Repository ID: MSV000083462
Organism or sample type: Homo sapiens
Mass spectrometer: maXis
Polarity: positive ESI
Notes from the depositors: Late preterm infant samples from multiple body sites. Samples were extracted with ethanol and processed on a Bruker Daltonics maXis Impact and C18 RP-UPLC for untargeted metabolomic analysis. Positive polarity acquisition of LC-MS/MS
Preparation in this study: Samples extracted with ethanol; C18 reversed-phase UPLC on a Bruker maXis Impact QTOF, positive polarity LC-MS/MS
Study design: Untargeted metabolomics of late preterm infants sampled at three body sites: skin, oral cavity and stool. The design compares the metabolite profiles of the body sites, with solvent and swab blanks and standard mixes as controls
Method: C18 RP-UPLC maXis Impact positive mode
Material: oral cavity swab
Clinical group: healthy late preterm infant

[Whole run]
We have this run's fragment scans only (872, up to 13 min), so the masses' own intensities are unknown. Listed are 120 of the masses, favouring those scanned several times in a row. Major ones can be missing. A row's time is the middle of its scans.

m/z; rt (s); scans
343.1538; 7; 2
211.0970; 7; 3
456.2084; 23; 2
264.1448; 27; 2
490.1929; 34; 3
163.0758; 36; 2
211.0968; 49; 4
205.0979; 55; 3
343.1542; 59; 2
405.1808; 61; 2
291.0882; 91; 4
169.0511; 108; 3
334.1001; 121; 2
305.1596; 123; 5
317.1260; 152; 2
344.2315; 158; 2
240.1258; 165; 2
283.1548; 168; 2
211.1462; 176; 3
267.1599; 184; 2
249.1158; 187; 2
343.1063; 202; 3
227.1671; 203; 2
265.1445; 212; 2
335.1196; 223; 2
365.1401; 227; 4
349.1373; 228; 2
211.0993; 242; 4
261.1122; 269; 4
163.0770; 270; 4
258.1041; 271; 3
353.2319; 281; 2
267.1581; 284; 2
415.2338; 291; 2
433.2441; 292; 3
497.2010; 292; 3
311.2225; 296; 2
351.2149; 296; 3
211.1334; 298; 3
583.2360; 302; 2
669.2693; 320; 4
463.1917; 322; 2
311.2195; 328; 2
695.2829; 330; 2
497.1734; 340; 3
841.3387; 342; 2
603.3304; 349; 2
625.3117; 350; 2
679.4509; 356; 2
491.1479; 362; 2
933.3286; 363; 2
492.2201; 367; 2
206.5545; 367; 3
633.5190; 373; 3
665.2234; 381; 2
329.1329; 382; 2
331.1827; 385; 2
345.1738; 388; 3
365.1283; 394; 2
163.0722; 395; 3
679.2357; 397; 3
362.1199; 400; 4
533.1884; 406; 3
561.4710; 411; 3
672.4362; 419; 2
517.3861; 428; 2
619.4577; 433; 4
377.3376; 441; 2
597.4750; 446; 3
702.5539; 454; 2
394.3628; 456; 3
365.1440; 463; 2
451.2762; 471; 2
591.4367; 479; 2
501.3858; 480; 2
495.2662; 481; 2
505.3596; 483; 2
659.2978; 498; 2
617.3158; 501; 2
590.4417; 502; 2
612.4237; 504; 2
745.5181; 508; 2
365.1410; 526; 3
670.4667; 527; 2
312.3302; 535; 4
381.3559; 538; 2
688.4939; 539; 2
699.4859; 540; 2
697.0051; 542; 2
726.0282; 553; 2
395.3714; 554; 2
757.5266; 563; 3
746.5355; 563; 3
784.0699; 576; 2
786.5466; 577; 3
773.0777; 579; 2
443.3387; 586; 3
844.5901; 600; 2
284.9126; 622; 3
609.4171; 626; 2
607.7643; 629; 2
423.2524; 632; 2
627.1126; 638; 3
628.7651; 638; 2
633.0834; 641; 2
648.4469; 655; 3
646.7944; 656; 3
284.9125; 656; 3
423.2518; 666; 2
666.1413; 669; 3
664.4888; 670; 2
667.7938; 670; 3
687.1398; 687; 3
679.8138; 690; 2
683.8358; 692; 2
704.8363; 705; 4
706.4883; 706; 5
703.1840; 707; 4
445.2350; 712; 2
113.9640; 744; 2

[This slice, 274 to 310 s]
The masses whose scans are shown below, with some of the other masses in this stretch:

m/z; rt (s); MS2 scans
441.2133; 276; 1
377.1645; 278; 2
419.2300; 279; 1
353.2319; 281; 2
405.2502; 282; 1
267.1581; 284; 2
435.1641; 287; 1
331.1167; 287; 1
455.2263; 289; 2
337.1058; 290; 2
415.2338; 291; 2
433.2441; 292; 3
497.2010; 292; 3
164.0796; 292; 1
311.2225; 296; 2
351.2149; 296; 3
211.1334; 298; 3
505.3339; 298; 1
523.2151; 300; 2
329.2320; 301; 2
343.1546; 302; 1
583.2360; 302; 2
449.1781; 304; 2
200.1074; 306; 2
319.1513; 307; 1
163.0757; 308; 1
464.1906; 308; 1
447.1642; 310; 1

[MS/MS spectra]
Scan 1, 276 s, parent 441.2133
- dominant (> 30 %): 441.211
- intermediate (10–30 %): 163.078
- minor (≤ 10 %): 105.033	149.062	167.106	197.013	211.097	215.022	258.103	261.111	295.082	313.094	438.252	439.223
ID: Tentative composition C20H34NaO9+.
Peaks: 149.062 = C9H9O2+; 163.078 = C10H11O2+; 215.022 = C8H7O7+; 261.111 = C13H18NaO4+; 295.082 = C12H16NaO7+; 313.094 = C12H18NaO8+; 441.211 = C20H34NaO9+ precursor

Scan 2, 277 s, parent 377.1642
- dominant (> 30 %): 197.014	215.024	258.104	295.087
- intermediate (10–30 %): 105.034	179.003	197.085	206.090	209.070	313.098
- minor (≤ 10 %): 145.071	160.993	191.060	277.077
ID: Tentative formulas, best first: C18H25N4O3S+ 0.12.

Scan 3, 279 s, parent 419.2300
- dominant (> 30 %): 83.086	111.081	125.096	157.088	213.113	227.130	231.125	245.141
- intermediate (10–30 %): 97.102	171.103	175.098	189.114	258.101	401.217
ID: Tentative composition C20H35O9+.
Peaks: 83.086 = C6H11+; 97.102 = C7H13+; 111.081 = C7H11O+; 125.096 = C8H13O+; 157.088 = C8H13O3+; 171.103 = C9H15O3+; 175.098 = C8H15O4+; 189.114 = C9H17O4+; 213.113 = C11H17O4+; 227.130 = C12H19O4+; 231.125 = C11H19O5+; 245.141 = C12H21O5+; 401.217 = C20H33O8+ (loss of H2O)

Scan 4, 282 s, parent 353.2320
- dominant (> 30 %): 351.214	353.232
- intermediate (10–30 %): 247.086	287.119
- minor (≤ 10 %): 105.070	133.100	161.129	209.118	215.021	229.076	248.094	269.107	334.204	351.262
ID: Tentative composition C20H33O5+. A better scan would help confirm this.

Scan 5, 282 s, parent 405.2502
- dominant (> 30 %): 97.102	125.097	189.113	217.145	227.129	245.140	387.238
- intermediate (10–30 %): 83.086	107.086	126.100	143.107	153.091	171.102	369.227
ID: Tentative composition C20H37O8+.
Peaks: 83.086 = C6H11+; 97.102 = C7H13+; 107.086 = C8H11+; 125.097 = C8H13O+; 143.107 = C8H15O2+; 153.091 = C9H13O2+; 171.102 = C9H15O3+; 189.113 = C9H17O4+; 217.145 = C11H21O4+; 227.129 = C12H19O4+; 245.140 = C12H21O5+; 369.227 = C20H33O6+ (loss of 2 H2O); 387.238 = C20H35O7+ (loss of H2O)

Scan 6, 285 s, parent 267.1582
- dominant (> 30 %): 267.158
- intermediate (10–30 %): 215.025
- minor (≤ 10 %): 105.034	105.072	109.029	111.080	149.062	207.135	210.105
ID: Tentative composition C15H23O4+. A better scan would help confirm this.
Peaks: 105.034 = C7H5O+; 105.072 = C8H9+; 109.029 = C6H5O2+; 111.080 = C7H11O+; 149.062 = C9H9O2+; 267.158 = C15H23O4+ precursor
Ranked candidates: 0.21 CC1=COC2OC3(C)CCC4C(C)CCC1C24OO3 as [M+H]+; 0.12 Dihydroartemisinin, CC1CCC2C(C)C(O)OC3OC4(C)CCC1C32OO4 as [M+H-H2O]+; 0.67 none of these

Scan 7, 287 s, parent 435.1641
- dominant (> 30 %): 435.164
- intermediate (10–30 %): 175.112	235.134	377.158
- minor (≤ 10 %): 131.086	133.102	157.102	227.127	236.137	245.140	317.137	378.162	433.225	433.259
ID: Tentative composition C20H28NaO9+.
Peaks: 131.086 = C10H11+; 133.102 = C10H13+; 157.102 = C12H13+; 435.164 = C20H28NaO9+ precursor

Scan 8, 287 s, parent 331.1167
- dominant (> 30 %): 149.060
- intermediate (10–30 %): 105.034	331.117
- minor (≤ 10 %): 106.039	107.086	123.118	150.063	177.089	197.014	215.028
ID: Ion C18H19O6+, likely [M+H]+ of C18H18O6; structure open. Likely class: Benzene and substituted derivatives.
Peaks: 105.034 = C7H5O+; 149.060 = C9H9O2+; 331.117 = C18H19O6+ precursor
Ranked candidates for C18H18O6 [M+H]+: 0.11 O=C(OCCOOCCOC(=O)c1ccccc1)c1ccccc1 (in silico); 0.04 O=C(OCCOCCOC(=O)c1ccccc1O)c1ccccc1 (in silico); 0.85 none of these

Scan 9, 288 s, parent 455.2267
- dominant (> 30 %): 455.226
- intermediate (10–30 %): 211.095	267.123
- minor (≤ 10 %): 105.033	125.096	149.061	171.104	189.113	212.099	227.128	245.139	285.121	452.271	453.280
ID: Tentative composition C21H36NaO9+.
Peaks: 125.096 = C8H13O+; 149.061 = C9H9O2+; 171.104 = C9H15O3+; 189.113 = C9H17O4+; 285.121 = C10H21O9+; 455.226 = C21H36NaO9+ precursor

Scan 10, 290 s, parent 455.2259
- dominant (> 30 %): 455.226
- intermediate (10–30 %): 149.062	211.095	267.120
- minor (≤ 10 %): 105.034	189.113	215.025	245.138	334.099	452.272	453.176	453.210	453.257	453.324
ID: Tentative composition C21H36NaO9+.
Peaks: 105.034 = C7H5O+; 149.062 = C9H9O2+; 189.113 = C9H17O4+; 267.120 = C12H20NaO5+; 455.226 = C21H36NaO9+ precursor

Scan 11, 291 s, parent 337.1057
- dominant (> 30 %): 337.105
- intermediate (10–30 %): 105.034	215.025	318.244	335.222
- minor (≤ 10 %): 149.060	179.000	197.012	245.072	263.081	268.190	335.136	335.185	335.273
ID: Tentative composition C18H18NaO5+. A better scan would help confirm this.

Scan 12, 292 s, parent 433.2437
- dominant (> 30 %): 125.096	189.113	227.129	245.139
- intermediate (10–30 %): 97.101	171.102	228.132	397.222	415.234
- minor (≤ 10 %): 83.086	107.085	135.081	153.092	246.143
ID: Tentative composition C21H37O9+.
Peaks: 83.086 = C6H11+; 97.101 = C7H13+; 107.085 = C8H11+; 125.096 = C8H13O+; 135.081 = C9H11O+; 153.092 = C9H13O2+; 171.102 = C9H15O3+; 189.113 = C9H17O4+; 227.129 = C12H19O4+; 245.139 = C12H21O5+; 397.222 = C21H33O7+ (loss of 2 H2O); 415.234 = C21H35O8+ (loss of H2O)

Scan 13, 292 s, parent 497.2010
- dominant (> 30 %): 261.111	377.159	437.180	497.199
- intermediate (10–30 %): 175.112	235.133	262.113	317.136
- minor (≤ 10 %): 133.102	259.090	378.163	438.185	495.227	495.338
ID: Reads as metal adduct ion.

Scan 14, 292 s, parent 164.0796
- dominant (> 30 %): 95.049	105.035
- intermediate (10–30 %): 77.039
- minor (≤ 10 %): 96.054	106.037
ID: The ion is C10H11O2+. What was isolated is the M+1 isotope of that ion.

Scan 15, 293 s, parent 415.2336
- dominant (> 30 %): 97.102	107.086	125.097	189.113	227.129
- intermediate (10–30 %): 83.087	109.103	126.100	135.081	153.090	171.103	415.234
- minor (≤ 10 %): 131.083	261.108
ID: The ion is C21H35O8+.
Peaks: 83.087 = C6H11+; 97.102 = C7H13+; 107.086 = C8H11+; 109.103 = C8H13+; 125.097 = C8H13O+; 135.081 = C9H11O+; 171.103 = C9H15O3+; 189.113 = C9H17O4+; 227.129 = C12H19O4+; 415.234 = C21H35O8+ precursor

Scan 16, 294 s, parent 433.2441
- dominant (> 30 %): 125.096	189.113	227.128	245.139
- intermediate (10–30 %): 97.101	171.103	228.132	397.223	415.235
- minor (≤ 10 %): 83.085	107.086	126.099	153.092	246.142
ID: Tentative composition C21H37O9+.
Peaks: 83.085 = C6H11+; 97.101 = C7H13+; 107.086 = C8H11+; 125.096 = C8H13O+; 153.092 = C9H13O2+; 171.103 = C9H15O3+; 189.113 = C9H17O4+; 227.128 = C12H19O4+; 245.139 = C12H21O5+; 397.223 = C21H33O7+ (loss of 2 H2O); 415.235 = C21H35O8+ (loss of H2O)

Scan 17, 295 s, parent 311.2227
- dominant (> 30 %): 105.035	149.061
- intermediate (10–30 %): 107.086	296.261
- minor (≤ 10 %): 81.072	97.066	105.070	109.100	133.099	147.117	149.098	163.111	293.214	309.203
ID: Tentative composition C18H31O4+.
Peaks: 81.072 = C6H9+; 97.066 = C6H9O+; 105.035 = C7H5O+; 105.070 = C8H9+; 107.086 = C8H11+; 109.100 = C8H13+; 147.117 = C11H15+; 149.061 = C9H9O2+; 149.098 = C10H13O+; 163.111 = C11H15O+; 293.214 = C18H29O3+ (loss of H2O)

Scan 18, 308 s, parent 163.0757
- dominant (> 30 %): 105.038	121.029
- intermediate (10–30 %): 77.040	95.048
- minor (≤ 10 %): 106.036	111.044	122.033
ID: The ion is C10H11O2+.
Peaks: 77.040 = C6H5+ (loss of C4H6O2); 95.048 = C6H7O+ (loss of C4H4O); 111.044 = C6H7O2+ (loss of C4H4); 121.029 = C7H5O2+ (loss of C3H6)
Ranked candidates: 0.12 Propylparaben, CCCOC(=O)c1ccc(O)cc1 as [M+H-H2O]+; 0.07 Benzoylacetone, CC(=O)CC(=O)c1ccccc1 as [M+H]+; 0.06 Allyl benzoate, C=CCOC(=O)c1ccccc1 as [M+H]+; 0.06 3-hydroxypropyl benzoate, O=C(OCCCO)c1ccccc1 as [M+H-H2O]+; 0.69 none of these

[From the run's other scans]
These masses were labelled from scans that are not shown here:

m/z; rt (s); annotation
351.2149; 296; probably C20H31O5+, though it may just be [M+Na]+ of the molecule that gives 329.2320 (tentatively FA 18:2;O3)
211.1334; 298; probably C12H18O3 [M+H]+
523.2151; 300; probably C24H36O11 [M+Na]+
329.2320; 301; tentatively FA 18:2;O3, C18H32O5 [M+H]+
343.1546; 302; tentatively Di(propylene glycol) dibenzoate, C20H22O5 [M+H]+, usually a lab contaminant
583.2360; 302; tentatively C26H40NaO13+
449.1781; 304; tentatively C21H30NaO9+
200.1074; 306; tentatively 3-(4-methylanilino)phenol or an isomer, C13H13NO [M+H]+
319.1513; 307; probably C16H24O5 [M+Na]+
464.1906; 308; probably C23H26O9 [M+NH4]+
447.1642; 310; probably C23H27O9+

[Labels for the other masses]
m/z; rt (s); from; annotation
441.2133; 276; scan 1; tentatively C20H34NaO9+
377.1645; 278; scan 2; not assigned
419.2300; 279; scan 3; tentatively C20H35O9+
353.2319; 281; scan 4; tentatively C20H33O5+
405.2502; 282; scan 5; tentatively C20H37O8+
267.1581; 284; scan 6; tentatively C15H23O4+
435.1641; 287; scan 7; tentatively C20H28NaO9+
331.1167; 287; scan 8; probably C18H18O6 [M+H]+
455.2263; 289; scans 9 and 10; tentatively C21H36NaO9+
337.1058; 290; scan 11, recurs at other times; tentatively C18H18NaO5+ (perhaps background, or a peak's tail)
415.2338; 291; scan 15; C21H35O8+
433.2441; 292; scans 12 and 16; tentatively C21H37O9+
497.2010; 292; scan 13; probably a metal adduct ion
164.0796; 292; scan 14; perhaps an isotope peak of C10H11O2+
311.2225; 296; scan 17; tentatively C18H31O4+
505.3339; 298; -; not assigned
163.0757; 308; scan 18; C10H11O2+